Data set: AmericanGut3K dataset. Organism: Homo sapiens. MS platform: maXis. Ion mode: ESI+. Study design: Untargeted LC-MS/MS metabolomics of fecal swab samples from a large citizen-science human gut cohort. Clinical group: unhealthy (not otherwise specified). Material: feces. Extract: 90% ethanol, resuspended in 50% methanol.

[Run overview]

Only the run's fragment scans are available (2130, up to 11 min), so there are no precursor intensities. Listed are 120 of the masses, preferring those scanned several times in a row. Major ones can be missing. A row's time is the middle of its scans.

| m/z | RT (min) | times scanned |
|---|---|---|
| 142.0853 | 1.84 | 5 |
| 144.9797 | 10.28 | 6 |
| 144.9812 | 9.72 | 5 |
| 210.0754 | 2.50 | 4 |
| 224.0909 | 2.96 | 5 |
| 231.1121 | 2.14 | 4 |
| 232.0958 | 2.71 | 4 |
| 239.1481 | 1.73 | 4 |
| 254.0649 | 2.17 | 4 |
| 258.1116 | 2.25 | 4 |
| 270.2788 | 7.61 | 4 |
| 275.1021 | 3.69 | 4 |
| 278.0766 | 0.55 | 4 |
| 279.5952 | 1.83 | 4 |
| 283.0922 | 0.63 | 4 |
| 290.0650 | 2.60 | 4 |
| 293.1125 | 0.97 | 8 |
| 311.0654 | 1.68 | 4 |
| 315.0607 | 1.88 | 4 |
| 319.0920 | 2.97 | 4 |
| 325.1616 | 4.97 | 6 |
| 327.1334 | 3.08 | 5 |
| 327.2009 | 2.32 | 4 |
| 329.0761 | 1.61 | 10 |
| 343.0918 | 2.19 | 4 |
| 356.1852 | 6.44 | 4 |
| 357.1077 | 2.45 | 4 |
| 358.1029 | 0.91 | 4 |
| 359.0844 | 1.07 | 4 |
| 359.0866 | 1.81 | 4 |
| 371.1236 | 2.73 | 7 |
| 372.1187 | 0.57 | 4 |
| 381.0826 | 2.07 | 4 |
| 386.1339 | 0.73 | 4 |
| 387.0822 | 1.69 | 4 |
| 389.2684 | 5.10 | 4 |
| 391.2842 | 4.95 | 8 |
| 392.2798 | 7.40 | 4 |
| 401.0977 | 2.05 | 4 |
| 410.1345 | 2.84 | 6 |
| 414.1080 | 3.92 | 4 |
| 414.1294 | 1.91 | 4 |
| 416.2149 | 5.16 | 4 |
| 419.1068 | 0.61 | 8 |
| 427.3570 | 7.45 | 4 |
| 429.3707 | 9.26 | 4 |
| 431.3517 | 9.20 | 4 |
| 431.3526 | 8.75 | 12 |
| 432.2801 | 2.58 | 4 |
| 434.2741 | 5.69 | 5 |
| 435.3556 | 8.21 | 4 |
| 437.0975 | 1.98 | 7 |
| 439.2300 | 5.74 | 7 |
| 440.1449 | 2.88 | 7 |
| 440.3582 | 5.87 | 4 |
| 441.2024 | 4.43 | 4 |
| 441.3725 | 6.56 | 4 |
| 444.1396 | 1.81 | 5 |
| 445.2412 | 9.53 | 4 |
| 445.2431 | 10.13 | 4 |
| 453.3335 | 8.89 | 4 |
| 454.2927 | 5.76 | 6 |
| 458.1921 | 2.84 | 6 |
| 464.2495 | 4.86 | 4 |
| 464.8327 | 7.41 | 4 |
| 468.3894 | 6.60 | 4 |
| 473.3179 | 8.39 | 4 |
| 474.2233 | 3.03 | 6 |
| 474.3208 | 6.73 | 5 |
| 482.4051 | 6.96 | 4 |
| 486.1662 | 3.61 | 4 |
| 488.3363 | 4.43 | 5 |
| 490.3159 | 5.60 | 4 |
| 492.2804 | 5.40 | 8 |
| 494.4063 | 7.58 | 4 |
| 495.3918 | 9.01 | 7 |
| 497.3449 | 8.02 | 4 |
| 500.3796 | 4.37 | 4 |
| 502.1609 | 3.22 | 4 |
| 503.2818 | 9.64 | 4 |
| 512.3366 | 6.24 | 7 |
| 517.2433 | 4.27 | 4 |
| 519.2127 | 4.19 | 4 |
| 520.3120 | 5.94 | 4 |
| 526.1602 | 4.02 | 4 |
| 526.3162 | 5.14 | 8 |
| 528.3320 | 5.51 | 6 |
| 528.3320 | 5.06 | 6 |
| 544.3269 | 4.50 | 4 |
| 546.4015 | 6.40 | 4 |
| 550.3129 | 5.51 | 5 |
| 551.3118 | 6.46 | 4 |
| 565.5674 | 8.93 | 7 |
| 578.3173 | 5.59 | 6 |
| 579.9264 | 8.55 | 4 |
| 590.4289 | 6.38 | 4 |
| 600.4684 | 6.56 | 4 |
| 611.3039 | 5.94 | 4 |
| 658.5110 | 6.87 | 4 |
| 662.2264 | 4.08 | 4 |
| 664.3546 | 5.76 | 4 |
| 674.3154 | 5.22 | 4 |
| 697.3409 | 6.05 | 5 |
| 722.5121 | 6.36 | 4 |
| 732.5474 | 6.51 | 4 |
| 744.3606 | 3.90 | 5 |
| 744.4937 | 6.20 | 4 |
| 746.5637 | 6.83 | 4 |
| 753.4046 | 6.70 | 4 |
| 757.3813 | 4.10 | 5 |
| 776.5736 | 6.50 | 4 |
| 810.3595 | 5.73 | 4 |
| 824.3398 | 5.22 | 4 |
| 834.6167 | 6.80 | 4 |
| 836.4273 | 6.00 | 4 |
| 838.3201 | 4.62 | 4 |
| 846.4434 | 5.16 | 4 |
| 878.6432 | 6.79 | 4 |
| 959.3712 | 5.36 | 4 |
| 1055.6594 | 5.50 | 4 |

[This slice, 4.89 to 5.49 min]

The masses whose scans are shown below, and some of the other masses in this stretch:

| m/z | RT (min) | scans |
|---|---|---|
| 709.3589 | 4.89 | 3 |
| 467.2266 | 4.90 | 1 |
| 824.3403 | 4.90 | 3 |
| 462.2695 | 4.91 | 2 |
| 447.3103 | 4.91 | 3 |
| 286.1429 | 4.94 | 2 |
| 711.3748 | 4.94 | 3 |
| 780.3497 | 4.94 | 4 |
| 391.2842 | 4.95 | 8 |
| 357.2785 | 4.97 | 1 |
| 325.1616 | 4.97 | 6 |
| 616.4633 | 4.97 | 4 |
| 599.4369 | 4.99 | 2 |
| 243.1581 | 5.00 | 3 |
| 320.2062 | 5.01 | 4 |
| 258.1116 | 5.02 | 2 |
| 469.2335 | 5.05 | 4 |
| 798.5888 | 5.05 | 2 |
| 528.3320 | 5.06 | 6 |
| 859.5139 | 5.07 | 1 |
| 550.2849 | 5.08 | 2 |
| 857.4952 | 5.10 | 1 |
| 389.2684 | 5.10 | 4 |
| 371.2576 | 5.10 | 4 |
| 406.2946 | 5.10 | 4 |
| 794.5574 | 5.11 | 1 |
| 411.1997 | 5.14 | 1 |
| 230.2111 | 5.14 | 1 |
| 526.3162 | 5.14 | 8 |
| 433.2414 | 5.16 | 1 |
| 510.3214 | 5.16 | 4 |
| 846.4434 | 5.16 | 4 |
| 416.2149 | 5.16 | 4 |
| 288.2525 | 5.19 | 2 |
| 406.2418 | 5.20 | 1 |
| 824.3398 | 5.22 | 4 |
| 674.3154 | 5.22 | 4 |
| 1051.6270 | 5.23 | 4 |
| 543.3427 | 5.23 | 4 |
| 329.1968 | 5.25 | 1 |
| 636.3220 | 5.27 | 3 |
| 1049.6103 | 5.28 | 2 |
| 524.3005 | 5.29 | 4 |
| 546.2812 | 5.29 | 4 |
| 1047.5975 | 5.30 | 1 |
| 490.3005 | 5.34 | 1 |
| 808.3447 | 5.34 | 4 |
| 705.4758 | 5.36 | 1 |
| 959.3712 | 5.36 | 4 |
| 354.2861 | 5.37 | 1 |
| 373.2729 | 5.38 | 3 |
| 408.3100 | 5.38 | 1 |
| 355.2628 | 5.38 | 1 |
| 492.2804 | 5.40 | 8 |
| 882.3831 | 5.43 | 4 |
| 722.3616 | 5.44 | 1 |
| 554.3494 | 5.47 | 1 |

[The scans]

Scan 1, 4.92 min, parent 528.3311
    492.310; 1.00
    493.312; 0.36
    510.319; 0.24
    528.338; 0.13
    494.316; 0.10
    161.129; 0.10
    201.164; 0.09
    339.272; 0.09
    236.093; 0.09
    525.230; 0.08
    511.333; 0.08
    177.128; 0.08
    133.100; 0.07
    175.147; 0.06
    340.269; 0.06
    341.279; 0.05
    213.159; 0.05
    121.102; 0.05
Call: C31H46NO6+; most likely C31H45NO6 as [M+H]+. No structure assigned. Class: Steroids and steroid derivatives.
Ranked candidates for C31H45NO6 [M+H]+:
  CC(CCC(=O)Nc1ccc(O)c(C(=O)O)c1)C1CCC2C3CCC4CC(O)CCC4(C)C3CC(O)C12C (in silico), p=12%
  CC(CCC(=O)Nc1ccc(O)c(C(=O)O)c1)C1CCC2C3C(O)CC4CC(O)CCC4(C)C3CCC12C, p=7%
  something else, p=81%
Peak assignments:
  121.102 C9H13+
  133.100 C10H13+
  177.128 C12H17O+
  201.164 C15H21+
  236.093 C12H14NO4+
  492.310 C31H42NO4+ loss of 2 H2O
  510.319 C31H44NO5+ loss of H2O

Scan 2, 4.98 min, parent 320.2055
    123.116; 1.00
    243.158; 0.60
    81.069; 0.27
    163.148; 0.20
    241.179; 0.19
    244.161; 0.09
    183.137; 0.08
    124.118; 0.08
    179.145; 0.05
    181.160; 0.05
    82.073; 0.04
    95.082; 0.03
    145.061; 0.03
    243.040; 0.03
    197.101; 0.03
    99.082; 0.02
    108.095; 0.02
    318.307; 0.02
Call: C15H30NO6+; most likely C15H26O6 as [M+NH4]+. No structure assigned.
Peak assignments:
  81.069 C6H9+
  123.116 C9H15+
  163.148 C12H19+
  183.137 C11H19O2+
  241.179 C14H25O3+ loss of CH5NO3
  243.158 C13H23O4+ loss of C2H7NO2

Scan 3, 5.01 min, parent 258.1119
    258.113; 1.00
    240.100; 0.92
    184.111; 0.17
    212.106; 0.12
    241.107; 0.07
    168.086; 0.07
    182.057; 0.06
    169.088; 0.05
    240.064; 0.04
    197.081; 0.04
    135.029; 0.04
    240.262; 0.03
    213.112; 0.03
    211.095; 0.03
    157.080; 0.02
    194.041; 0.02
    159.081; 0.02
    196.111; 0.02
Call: Tentative composition C15H16NO3+. A better scan would help confirm this.
Peak assignments:
  184.111 C13H14N+ loss of C2H2O3
  212.106 C14H14NO+ loss of CH2O2
  240.100 C15H14NO2+ loss of H2O
  258.113 C15H16NO3+ (precursor)

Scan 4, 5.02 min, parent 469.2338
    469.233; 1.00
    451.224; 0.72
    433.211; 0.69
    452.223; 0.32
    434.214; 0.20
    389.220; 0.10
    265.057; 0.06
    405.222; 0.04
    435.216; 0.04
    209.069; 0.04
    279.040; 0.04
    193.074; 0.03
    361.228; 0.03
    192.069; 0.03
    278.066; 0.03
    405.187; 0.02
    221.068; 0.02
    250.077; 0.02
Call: C26H33N2O6+; most likely C26H32N2O6 as [M+H]+. No structure assigned. Class: Diazanaphthalenes.
Peak assignments:
  209.069 C13H9N2O+
  361.228 C24H29N2O+
  389.220 C25H29N2O2+ loss of CH4O4
  433.211 C26H29N2O4+ loss of 2 H2O
  451.224 C26H31N2O5+ loss of H2O
  469.233 C26H33N2O6+ (precursor)

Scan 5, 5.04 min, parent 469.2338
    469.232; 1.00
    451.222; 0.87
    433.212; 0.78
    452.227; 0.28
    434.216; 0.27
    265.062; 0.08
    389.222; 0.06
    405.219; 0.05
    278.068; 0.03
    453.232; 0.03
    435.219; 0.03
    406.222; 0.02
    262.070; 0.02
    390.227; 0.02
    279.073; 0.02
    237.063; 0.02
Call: C26H33N2O6+; most likely C26H32N2O6 as [M+H]+. No structure assigned. Class: Diazanaphthalenes.
Peak assignments:
  389.222 C25H29N2O2+ loss of CH4O4
  405.219 C25H29N2O3+ loss of CH2O2 + H2O
  433.212 C26H29N2O4+ loss of 2 H2O
  451.222 C26H31N2O5+ loss of H2O
  469.232 C26H33N2O6+ (precursor)

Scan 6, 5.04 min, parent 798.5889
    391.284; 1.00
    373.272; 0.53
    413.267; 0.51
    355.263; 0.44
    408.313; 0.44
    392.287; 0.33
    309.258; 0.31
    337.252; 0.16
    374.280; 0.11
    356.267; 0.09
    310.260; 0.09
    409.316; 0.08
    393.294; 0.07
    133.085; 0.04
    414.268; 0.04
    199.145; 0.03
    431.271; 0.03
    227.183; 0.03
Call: Composition C48H80NO8+; not identified further. This ion alone may not settle the call.
Peak assignments:
  309.258 C23H33+
  337.252 C24H33O+
  355.263 C24H35O2+
  373.272 C24H37O3+
  374.280 C24H38O3+•
  391.284 C24H39O4+
  413.267 C26H37O4+

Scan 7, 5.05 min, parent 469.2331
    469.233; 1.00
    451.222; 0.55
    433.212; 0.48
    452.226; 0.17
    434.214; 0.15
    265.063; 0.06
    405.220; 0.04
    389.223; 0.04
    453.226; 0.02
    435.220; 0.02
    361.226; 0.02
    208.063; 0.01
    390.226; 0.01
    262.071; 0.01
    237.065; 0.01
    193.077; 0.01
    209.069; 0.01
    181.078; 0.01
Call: C26H33N2O6+; most likely C26H32N2O6 as [M+H]+. No structure assigned. Class: Diazanaphthalenes.
Peak assignments:
  389.223 C25H29N2O2+ loss of CH4O4
  433.212 C26H29N2O4+ loss of 2 H2O
  451.222 C26H31N2O5+ loss of H2O

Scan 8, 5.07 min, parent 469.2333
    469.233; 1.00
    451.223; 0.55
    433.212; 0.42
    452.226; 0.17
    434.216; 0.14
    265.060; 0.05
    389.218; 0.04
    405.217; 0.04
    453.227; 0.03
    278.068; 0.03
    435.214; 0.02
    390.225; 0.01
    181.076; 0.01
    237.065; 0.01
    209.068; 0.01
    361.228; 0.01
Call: C26H33N2O6+; most likely C26H32N2O6 as [M+H]+. No structure assigned. Class: Diazanaphthalenes.
Peak assignments:
  265.060 C15H9N2O3+
  405.217 C25H29N2O3+ loss of CH2O2 + H2O
  433.212 C26H29N2O4+ loss of 2 H2O
  451.223 C26H31N2O5+ loss of H2O
  469.233 C26H33N2O6+ (precursor)

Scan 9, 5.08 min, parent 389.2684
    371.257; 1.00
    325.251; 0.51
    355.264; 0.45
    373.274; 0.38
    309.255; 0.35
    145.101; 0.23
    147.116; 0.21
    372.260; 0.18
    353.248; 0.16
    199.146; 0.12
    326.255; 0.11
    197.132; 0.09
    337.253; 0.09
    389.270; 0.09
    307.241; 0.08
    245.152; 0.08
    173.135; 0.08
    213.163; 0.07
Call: Composition C24H37O4+; not identified further. Class: Steroids and steroid derivatives.
Peak assignments:
  145.101 C11H13+
  147.116 C11H15+
  197.132 C15H17+
  213.163 C16H21+
  245.152 C16H21O2+
  307.241 C23H31+
  309.255 C23H33+ loss of CH4O4
  325.251 C23H33O+ loss of CH2O2 + H2O
  353.248 C24H33O2+ loss of 2 H2O
  371.257 C24H35O3+ loss of H2O
  389.270 C24H37O4+ (precursor)

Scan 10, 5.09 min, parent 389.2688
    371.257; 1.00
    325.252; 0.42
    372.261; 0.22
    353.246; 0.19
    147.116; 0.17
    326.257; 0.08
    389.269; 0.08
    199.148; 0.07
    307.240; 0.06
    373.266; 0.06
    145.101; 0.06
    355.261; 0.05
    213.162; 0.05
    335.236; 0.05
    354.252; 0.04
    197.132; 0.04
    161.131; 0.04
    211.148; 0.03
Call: Composition C24H37O4+; not identified further. Class: Steroids and steroid derivatives.
Peak assignments:
  145.101 C11H13+
  147.116 C11H15+
  199.148 C15H19+
  307.240 C23H31+
  325.252 C23H33O+ loss of CH2O2 + H2O
  335.236 C24H31O+ loss of 3 H2O
  353.246 C24H33O2+ loss of 2 H2O
  371.257 C24H35O3+ loss of H2O
  389.269 C24H37O4+ (precursor)

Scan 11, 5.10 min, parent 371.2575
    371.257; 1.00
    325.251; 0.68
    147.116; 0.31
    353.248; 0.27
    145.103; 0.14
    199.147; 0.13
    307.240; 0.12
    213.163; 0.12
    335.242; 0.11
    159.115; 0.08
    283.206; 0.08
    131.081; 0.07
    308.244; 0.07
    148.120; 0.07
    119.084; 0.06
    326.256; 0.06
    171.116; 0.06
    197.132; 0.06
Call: Composition C24H35O3+; not identified further. Class: Steroids and steroid derivatives. Possibly formed in the source.
Peak assignments:
  147.116 C11H15+
  171.116 C13H15+
  197.132 C15H17+
  199.147 C15H19+
  213.163 C16H21+
  283.206 C20H27O+ loss of C4H8O2
  307.240 C23H31+ loss of CH2O2 + H2O
  325.251 C23H33O+ loss of CH2O2
  353.248 C24H33O2+ loss of H2O
  371.257 C24H35O3+ (precursor)

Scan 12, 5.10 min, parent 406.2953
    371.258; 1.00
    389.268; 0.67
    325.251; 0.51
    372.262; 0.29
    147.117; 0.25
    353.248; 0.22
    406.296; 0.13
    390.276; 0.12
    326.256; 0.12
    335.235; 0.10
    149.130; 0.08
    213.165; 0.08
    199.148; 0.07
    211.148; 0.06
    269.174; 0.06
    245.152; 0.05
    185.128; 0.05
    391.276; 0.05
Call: Composition C24H40NO4+; not identified further. Class: Steroids and steroid derivatives.
Peak assignments:
  147.117 C11H15+
  199.148 C15H19+
  211.148 C16H19+
  213.165 C16H21+
  245.152 C16H21O2+
  269.174 C15H25O4+
  325.251 C23H33O+
  335.235 C24H31O+
  353.248 C24H33O2+ loss of 2 H2O + NH3
  371.258 C24H35O3+ loss of H2O + NH3
  389.268 C24H37O4+ loss of NH3
  390.276 C24H38O4+•
  406.296 C24H40NO4+ (precursor)

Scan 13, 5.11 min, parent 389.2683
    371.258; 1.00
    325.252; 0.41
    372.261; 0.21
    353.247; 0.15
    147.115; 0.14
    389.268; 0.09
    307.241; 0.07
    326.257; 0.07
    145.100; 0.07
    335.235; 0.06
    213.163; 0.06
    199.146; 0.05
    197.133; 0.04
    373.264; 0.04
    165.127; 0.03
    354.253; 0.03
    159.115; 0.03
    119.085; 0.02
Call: Composition C24H37O4+; not identified further. Class: Steroids and steroid derivatives.
Peak assignments:
  145.100 C11H13+
  213.163 C16H21+
  307.241 C23H31+
  325.252 C23H33O+ loss of CH2O2 + H2O
  335.235 C24H31O+ loss of 3 H2O
  353.247 C24H33O2+ loss of 2 H2O
  371.258 C24H35O3+ loss of H2O
  389.268 C24H37O4+ (precursor)

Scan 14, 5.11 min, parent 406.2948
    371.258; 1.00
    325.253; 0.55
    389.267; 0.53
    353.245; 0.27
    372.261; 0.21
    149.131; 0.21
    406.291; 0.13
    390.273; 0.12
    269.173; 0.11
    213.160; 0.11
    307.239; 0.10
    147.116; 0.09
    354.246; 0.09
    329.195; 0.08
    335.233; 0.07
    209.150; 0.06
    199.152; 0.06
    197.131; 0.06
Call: C24H40NO4+; most likely C24H36O4 as [M+NH4]+. No structure assigned. Class: Steroids and steroid derivatives.
Ranked candidates for C24H36O4 [M+NH4]+:
  3,12-Diketocholanic acid, CC(CCC(=O)O)C1CCC2C3CCC4CC(=O)CCC4(C)C3CC(=O)C12C, p=40%
  3,7-Diketocholanic acid, CC(CCC(=O)O)C1CCC2C3C(=O)CC4CC(=O)CCC4(C)C3CCC12C, p=3%
  something else, p=57%
Peak assignments:
  147.116 C11H15+
  197.131 C15H17+
  269.173 C15H25O4+
  325.253 C23H33O+
  353.245 C24H33O2+ loss of 2 H2O + NH3
  371.258 C24H35O3+ loss of H2O + NH3
  389.267 C24H37O4+ loss of NH3
  406.291 C24H40NO4+ (precursor)

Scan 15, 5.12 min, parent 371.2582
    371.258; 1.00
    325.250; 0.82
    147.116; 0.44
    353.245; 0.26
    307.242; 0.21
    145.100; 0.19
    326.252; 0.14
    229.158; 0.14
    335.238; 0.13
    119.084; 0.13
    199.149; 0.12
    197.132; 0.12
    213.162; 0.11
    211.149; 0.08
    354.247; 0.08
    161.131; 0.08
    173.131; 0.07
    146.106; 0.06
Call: Appears at about the same time as scan 14, and the two masses fit one molecule, C24H36O4, as [M+NH4]+ there and [M+H-H2O]+ here. So this ion is probably C24H35O3+.
Peak assignments:
  145.100 C11H13+
  147.116 C11H15+
  173.131 C13H17+
  197.132 C15H17+
  199.149 C15H19+
  211.149 C16H19+
  213.162 C16H21+
  229.158 C16H21O+
  307.242 C23H31+ loss of CH2O2 + H2O
  325.250 C23H33O+ loss of CH2O2
  335.238 C24H31O+ loss of 2 H2O
  353.245 C24H33O2+ loss of H2O
  371.258 C24H35O3+ (precursor)

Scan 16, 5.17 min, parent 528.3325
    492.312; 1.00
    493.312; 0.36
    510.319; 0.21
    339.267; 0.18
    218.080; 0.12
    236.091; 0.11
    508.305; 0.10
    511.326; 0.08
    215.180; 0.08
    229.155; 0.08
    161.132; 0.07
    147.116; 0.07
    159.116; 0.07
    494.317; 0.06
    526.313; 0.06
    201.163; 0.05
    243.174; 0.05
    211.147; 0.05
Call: C31H46NO6+; most likely C31H45NO6 as [M+H]+. No structure assigned. Class: Steroids and steroid derivatives.
Ranked candidates for C31H45NO6 [M+H]+:
  CC(CCC(=O)Nc1ccc(O)c(C(=O)O)c1)C1CCC2C3CCC4CC(O)CCC4(C)C3CC(O)C12C (in silico), p=12%
  CC(CCC(=O)Nc1ccc(O)c(C(=O)O)c1)C1CCC2C3C(O)CC4CC(O)CCC4(C)C3CCC12C, p=7%
  something else, p=81%
Peak assignments:
  147.116 C11H15+
  159.116 C12H15+
  161.132 C12H17+
  201.163 C15H21+
  211.147 C16H19+
  218.080 C12H12NO3+
  236.091 C12H14NO4+
  243.174 C17H23O+
  339.267 C24H35O+
  492.312 C31H42NO4+ loss of 2 H2O
  510.319 C31H44NO5+ loss of H2O

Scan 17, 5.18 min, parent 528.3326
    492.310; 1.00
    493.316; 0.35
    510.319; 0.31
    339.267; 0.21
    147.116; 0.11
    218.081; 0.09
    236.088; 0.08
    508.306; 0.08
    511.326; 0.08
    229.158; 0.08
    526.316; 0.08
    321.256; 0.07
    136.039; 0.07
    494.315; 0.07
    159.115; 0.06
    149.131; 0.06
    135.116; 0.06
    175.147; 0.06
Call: Composition C31H46NO6+; not identified further. Class: Steroids and steroid derivatives.
Peak assignments:
  135.116 C10H15+
  136.039 C7H6NO2+
  147.116 C11H15+
  149.131 C11H17+
  175.147 C13H19+
  218.081 C12H12NO3+
  229.158 C16H21O+
  321.256 C24H33+
  339.267 C24H35O+
  492.310 C31H42NO4+ loss of 2 H2O
  510.319 C31H44NO5+ loss of H2O

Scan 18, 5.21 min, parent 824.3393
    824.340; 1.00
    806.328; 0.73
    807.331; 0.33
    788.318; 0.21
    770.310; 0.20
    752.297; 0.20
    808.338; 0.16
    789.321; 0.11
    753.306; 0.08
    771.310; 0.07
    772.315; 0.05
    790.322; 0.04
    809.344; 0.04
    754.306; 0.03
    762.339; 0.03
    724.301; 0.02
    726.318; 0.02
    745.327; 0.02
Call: Mass differences fit H2O to 806.328, 2 H2O to 788.318.

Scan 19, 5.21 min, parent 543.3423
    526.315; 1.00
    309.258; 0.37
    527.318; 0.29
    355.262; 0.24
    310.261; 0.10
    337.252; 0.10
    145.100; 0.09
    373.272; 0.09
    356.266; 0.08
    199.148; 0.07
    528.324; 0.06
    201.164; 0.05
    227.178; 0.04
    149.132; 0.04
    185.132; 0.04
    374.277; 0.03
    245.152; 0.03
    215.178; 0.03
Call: C31H47N2O6+; most likely C31H43NO6 as [M+NH4]+. No structure assigned. Class: Steroids and steroid derivatives.
Ranked candidates for C31H43NO6 [M+NH4]+:
  Cc1ccc(OC(=O)CCC(C)C2CCC3C4CCC5CC(O)CCC5(C)C4CC(=O)C23C)c([N+](=O)[O-])c1 (in silico), p=13%
  something else, p=87%
Peak assignments:
  145.100 C11H13+
  149.132 C11H17+
  185.132 C14H17+
  199.148 C15H19+
  201.164 C15H21+
  227.178 C17H23+
  309.258 C23H33+
  337.252 C24H33O+
  355.262 C24H35O2+
  373.272 C24H37O3+
  526.315 C31H44NO6+ loss of NH3

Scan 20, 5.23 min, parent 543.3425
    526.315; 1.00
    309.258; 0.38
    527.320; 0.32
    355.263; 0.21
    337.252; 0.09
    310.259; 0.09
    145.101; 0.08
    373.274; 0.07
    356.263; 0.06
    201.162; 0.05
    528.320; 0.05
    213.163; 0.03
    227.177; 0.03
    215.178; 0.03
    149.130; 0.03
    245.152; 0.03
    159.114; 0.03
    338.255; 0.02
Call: C31H47N2O6+; most likely C31H43NO6 as [M+NH4]+. No structure assigned. Class: Steroids and steroid derivatives.
Ranked candidates for C31H43NO6 [M+NH4]+:
  Cc1ccc(OC(=O)CCC(C)C2CCC3C4CCC5CC(O)CCC5(C)C4CC(=O)C23C)c([N+](=O)[O-])c1 (in silico), p=13%
  something else, p=87%
Peak assignments:
  145.101 C11H13+
  201.162 C15H21+
  309.258 C23H33+
  337.252 C24H33O+
  355.263 C24H35O2+
  373.274 C24H37O3+
  526.315 C31H44NO6+ loss of NH3

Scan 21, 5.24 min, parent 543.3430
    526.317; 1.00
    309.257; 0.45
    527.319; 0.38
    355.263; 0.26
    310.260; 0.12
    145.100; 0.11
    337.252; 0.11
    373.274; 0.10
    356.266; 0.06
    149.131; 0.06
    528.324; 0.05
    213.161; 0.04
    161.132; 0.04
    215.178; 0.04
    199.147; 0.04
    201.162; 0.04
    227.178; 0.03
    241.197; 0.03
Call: C31H47N2O6+; most likely C31H43NO6 as [M+NH4]+. No structure assigned. Class: Steroids and steroid derivatives.
Ranked candidates for C31H43NO6 [M+NH4]+:
  Cc1ccc(OC(=O)CCC(C)C2CCC3C4CCC5CC(O)CCC5(C)C4CC(=O)C23C)c([N+](=O)[O-])c1 (in silico), p=13%
  something else, p=87%
Peak assignments:
  145.100 C11H13+
  309.257 C23H33+
  337.252 C24H33O+
  355.263 C24H35O2+
  373.274 C24H37O3+
  526.317 C31H44NO6+ loss of NH3

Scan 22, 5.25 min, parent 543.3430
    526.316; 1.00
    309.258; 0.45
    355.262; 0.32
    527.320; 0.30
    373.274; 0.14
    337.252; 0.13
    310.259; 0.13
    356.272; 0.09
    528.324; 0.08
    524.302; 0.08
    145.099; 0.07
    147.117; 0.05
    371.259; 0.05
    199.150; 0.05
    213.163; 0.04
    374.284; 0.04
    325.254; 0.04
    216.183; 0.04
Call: C31H47N2O6+; most likely C31H43NO6 as [M+NH4]+. No structure assigned. Class: Steroids and steroid derivatives.
Ranked candidates for C31H43NO6 [M+NH4]+:
  Cc1ccc(OC(=O)CCC(C)C2CCC3C4CCC5CC(O)CCC5(C)C4CC(=O)C23C)c([N+](=O)[O-])c1 (in silico), p=13%
  something else, p=87%
Peak assignments:
  147.117 C11H15+
  309.258 C23H33+
  337.252 C24H33O+
  355.262 C24H35O2+
  371.259 C24H35O3+
  373.274 C24H37O3+
  526.316 C31H44NO6+ loss of NH3

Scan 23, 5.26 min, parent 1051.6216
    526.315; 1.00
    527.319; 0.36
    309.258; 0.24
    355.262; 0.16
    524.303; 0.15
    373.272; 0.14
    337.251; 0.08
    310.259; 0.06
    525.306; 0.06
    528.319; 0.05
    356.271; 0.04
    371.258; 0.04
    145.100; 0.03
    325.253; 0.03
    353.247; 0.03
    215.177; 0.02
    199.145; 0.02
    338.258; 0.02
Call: Appears at about the same time as scan 19, and together they fit one molecule, C31H43NO6, as [M+NH4]+ there and [2M+H]+ here. So this ion is probably C62H87N2O12+.

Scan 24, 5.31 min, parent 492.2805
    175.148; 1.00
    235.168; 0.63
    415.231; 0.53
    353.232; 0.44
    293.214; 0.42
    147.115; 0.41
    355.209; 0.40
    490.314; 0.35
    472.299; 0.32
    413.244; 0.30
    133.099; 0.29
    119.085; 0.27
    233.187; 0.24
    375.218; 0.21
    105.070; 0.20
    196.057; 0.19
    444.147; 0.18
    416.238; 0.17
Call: Composition C23H42NO10+; not identified further.
Peak assignments:
  105.070 C8H9+
  119.085 C9H11+
  175.148 C13H19+
  235.168 C15H23O2+
  293.214 C21H27N+•
  353.232 C20H33O5+
  355.209 C19H31O6+
  415.231 C21H35O8+ loss of C2H7NO2
  416.238 C21H36O8+•

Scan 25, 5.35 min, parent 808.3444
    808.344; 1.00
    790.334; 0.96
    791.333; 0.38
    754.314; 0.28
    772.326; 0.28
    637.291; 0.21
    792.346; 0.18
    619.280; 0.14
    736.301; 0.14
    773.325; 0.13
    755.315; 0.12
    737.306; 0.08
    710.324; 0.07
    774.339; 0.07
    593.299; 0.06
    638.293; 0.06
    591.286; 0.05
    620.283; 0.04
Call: Mass differences fit H2O to 790.334, 2 H2O to 772.326, 3 H2O to 754.314.

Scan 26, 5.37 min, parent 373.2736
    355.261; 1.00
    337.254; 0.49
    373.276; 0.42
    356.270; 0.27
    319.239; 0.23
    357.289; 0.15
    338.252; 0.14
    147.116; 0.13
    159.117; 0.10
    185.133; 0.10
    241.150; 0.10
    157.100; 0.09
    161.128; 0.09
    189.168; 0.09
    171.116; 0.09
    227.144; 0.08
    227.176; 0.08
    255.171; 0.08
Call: Composition C24H37O3+; not identified further. Class: Steroids and steroid derivatives.
Ranked candidates:
  7alpha-hydroxy-3-oxo-5beta-cholan-24-oate, CC(CCC(=O)O)C1CCC2C3C(O)CC4CC(=O)CCC4(C)C3CCC12C as [M+H-H2O]+, p=12%
  12alpha-hydroxy-3-oxo-5beta-cholan-24-oate, CC(CCC(=O)O)C1CCC2C3CCC4CC(=O)CCC4(C)C3CC(O)C12C as [M+H-H2O]+, p=7%
  6beta-Hydroxy-3-oxo-5beta-cholan-24-oic Acid, CC(CCC(=O)O)C1CCC2C3CC(O)C4CC(=O)CCC4(C)C3CCC12C as [M+H-H2O]+, p=4%
  CC(CCC=O)C1CCC2C3C(=O)CC4CC(=O)CCC4(C)C3CCC12C as [M+H]+, p=4%
  something else, p=73%
Peak assignments:
  147.116 C11H15+
  157.100 C12H13+
  159.117 C12H15+
  171.116 C13H15+
  337.254 C24H33O+ loss of 2 H2O
  355.261 C24H35O2+ loss of H2O
  356.270 C24H36O2+•
  373.276 C24H37O3+ (precursor)

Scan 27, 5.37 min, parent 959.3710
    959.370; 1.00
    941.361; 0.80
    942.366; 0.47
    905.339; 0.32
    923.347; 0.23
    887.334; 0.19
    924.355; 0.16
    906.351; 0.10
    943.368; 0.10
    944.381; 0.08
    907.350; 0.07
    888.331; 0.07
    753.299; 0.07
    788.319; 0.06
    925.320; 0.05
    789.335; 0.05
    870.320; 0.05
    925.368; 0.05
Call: Mass differences fit H2O to 941.361, 2 H2O to 923.347, 3 H2O to 905.339.

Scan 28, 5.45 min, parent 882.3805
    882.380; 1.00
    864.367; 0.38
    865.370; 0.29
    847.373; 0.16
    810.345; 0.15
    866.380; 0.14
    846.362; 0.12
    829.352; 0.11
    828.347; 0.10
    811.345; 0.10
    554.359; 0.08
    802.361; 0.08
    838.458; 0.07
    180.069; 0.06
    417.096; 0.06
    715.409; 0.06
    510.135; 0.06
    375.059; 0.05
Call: Mass differences fit H2O to 864.367, 2 H2O to 846.362, 3 H2O to 828.347.

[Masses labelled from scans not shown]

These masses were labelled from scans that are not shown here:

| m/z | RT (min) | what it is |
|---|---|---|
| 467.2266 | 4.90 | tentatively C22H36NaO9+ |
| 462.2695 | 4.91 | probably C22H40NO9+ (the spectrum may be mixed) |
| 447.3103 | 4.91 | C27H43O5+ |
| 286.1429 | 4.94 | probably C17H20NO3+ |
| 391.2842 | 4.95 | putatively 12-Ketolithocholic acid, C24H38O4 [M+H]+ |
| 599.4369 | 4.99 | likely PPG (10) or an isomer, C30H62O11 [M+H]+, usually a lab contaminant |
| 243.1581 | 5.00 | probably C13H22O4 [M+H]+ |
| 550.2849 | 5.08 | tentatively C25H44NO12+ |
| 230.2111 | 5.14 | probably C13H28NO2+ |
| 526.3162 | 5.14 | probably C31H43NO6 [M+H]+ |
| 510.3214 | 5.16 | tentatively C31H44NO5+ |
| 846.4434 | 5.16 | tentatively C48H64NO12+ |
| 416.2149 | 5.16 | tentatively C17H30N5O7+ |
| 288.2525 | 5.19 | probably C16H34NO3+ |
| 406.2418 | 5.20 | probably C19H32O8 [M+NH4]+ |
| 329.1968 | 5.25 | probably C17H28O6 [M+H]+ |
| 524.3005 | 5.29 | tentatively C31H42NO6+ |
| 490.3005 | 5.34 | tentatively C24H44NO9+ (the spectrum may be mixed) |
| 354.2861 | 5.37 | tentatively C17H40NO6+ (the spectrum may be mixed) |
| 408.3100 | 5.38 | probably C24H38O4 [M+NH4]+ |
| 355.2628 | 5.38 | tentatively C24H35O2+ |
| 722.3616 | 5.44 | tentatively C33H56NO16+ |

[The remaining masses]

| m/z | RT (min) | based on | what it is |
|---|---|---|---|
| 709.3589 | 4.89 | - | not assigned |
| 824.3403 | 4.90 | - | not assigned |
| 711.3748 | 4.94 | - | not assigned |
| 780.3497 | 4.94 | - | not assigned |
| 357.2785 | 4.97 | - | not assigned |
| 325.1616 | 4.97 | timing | probably [M+Na]+ of the molecule that gives 320.2062 (C15H26O6) |
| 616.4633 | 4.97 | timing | probably [M+NH4]+ of the molecule that gives 599.4369 (likely PPG (10) or an isomer), usually a lab contaminant |
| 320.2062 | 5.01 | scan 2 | probably C15H26O6 [M+NH4]+ |
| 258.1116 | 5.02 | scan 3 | tentatively C15H16NO3+ |
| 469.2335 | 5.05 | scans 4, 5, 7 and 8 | probably C26H32N2O6 [M+H]+ |
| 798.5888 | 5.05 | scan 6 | probably C48H80NO8+ |
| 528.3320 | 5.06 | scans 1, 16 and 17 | probably C31H45NO6 [M+H]+ |
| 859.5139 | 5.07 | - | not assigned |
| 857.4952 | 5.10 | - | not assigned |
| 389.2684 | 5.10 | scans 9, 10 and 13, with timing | probably [M+H]+ of the molecule that gives 406.2946 (C24H36O4) |
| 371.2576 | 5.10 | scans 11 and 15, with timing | probably [M+H-H2O]+ of the molecule that gives 406.2946 (C24H36O4) |
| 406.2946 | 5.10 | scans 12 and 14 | probably C24H36O4 [M+NH4]+ |
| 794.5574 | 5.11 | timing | probably [2M+NH4]+ of the molecule that gives 406.2946 (C24H36O4) |
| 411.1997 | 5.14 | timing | probably [M+Na]+ of the molecule that gives 406.2418 (C19H32O8) |
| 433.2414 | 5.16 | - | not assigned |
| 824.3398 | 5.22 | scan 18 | not assigned |
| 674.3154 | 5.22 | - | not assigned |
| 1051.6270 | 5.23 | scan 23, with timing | probably [2M+H]+ of the molecule that gives 543.3427 (C31H43NO6) |
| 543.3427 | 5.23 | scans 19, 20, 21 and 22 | probably C31H43NO6 [M+NH4]+ |
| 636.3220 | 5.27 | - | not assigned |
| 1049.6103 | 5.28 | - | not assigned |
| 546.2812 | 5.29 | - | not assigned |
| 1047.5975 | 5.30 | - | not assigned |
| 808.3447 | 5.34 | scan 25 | not assigned |
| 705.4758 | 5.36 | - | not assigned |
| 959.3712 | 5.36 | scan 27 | not assigned |
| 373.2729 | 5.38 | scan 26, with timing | probably [M+H-H2O]+ of the molecule that gives 408.3100 (C24H38O4) |
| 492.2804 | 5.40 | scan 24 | C23H42NO10+ |
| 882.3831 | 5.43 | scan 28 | not assigned |
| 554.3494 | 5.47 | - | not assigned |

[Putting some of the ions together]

- At 4.99 min, 2 masses probably come from one molecule, likely PPG (10) or an isomer (C30H62O11), usually a lab contaminant: 599.4369 [M+H]+ and 616.4633 [M+NH4]+.
- At 5.01 min, 2 masses probably come from one molecule, C15H26O6: 320.2062 [M+NH4]+ and 325.1616 [M+Na]+.
- At 5.10 min, 4 masses probably come from one molecule, C24H36O4: 406.2946 [M+NH4]+, 389.2684 [M+H]+, 371.2576 [M+H-H2O]+ and 794.5574 [2M+NH4]+.
- At 5.20 min, 2 masses probably come from one molecule, C19H32O8: 406.2418 [M+NH4]+ and 411.1997 [M+Na]+.
- At 5.23 min, 2 masses probably come from one molecule, C31H43NO6: 543.3427 [M+NH4]+ and 1051.6270 [2M+H]+.
- At 5.38 min, 2 masses probably come from one molecule, C24H38O4: 408.3100 [M+NH4]+ and 373.2729 [M+H-H2O]+.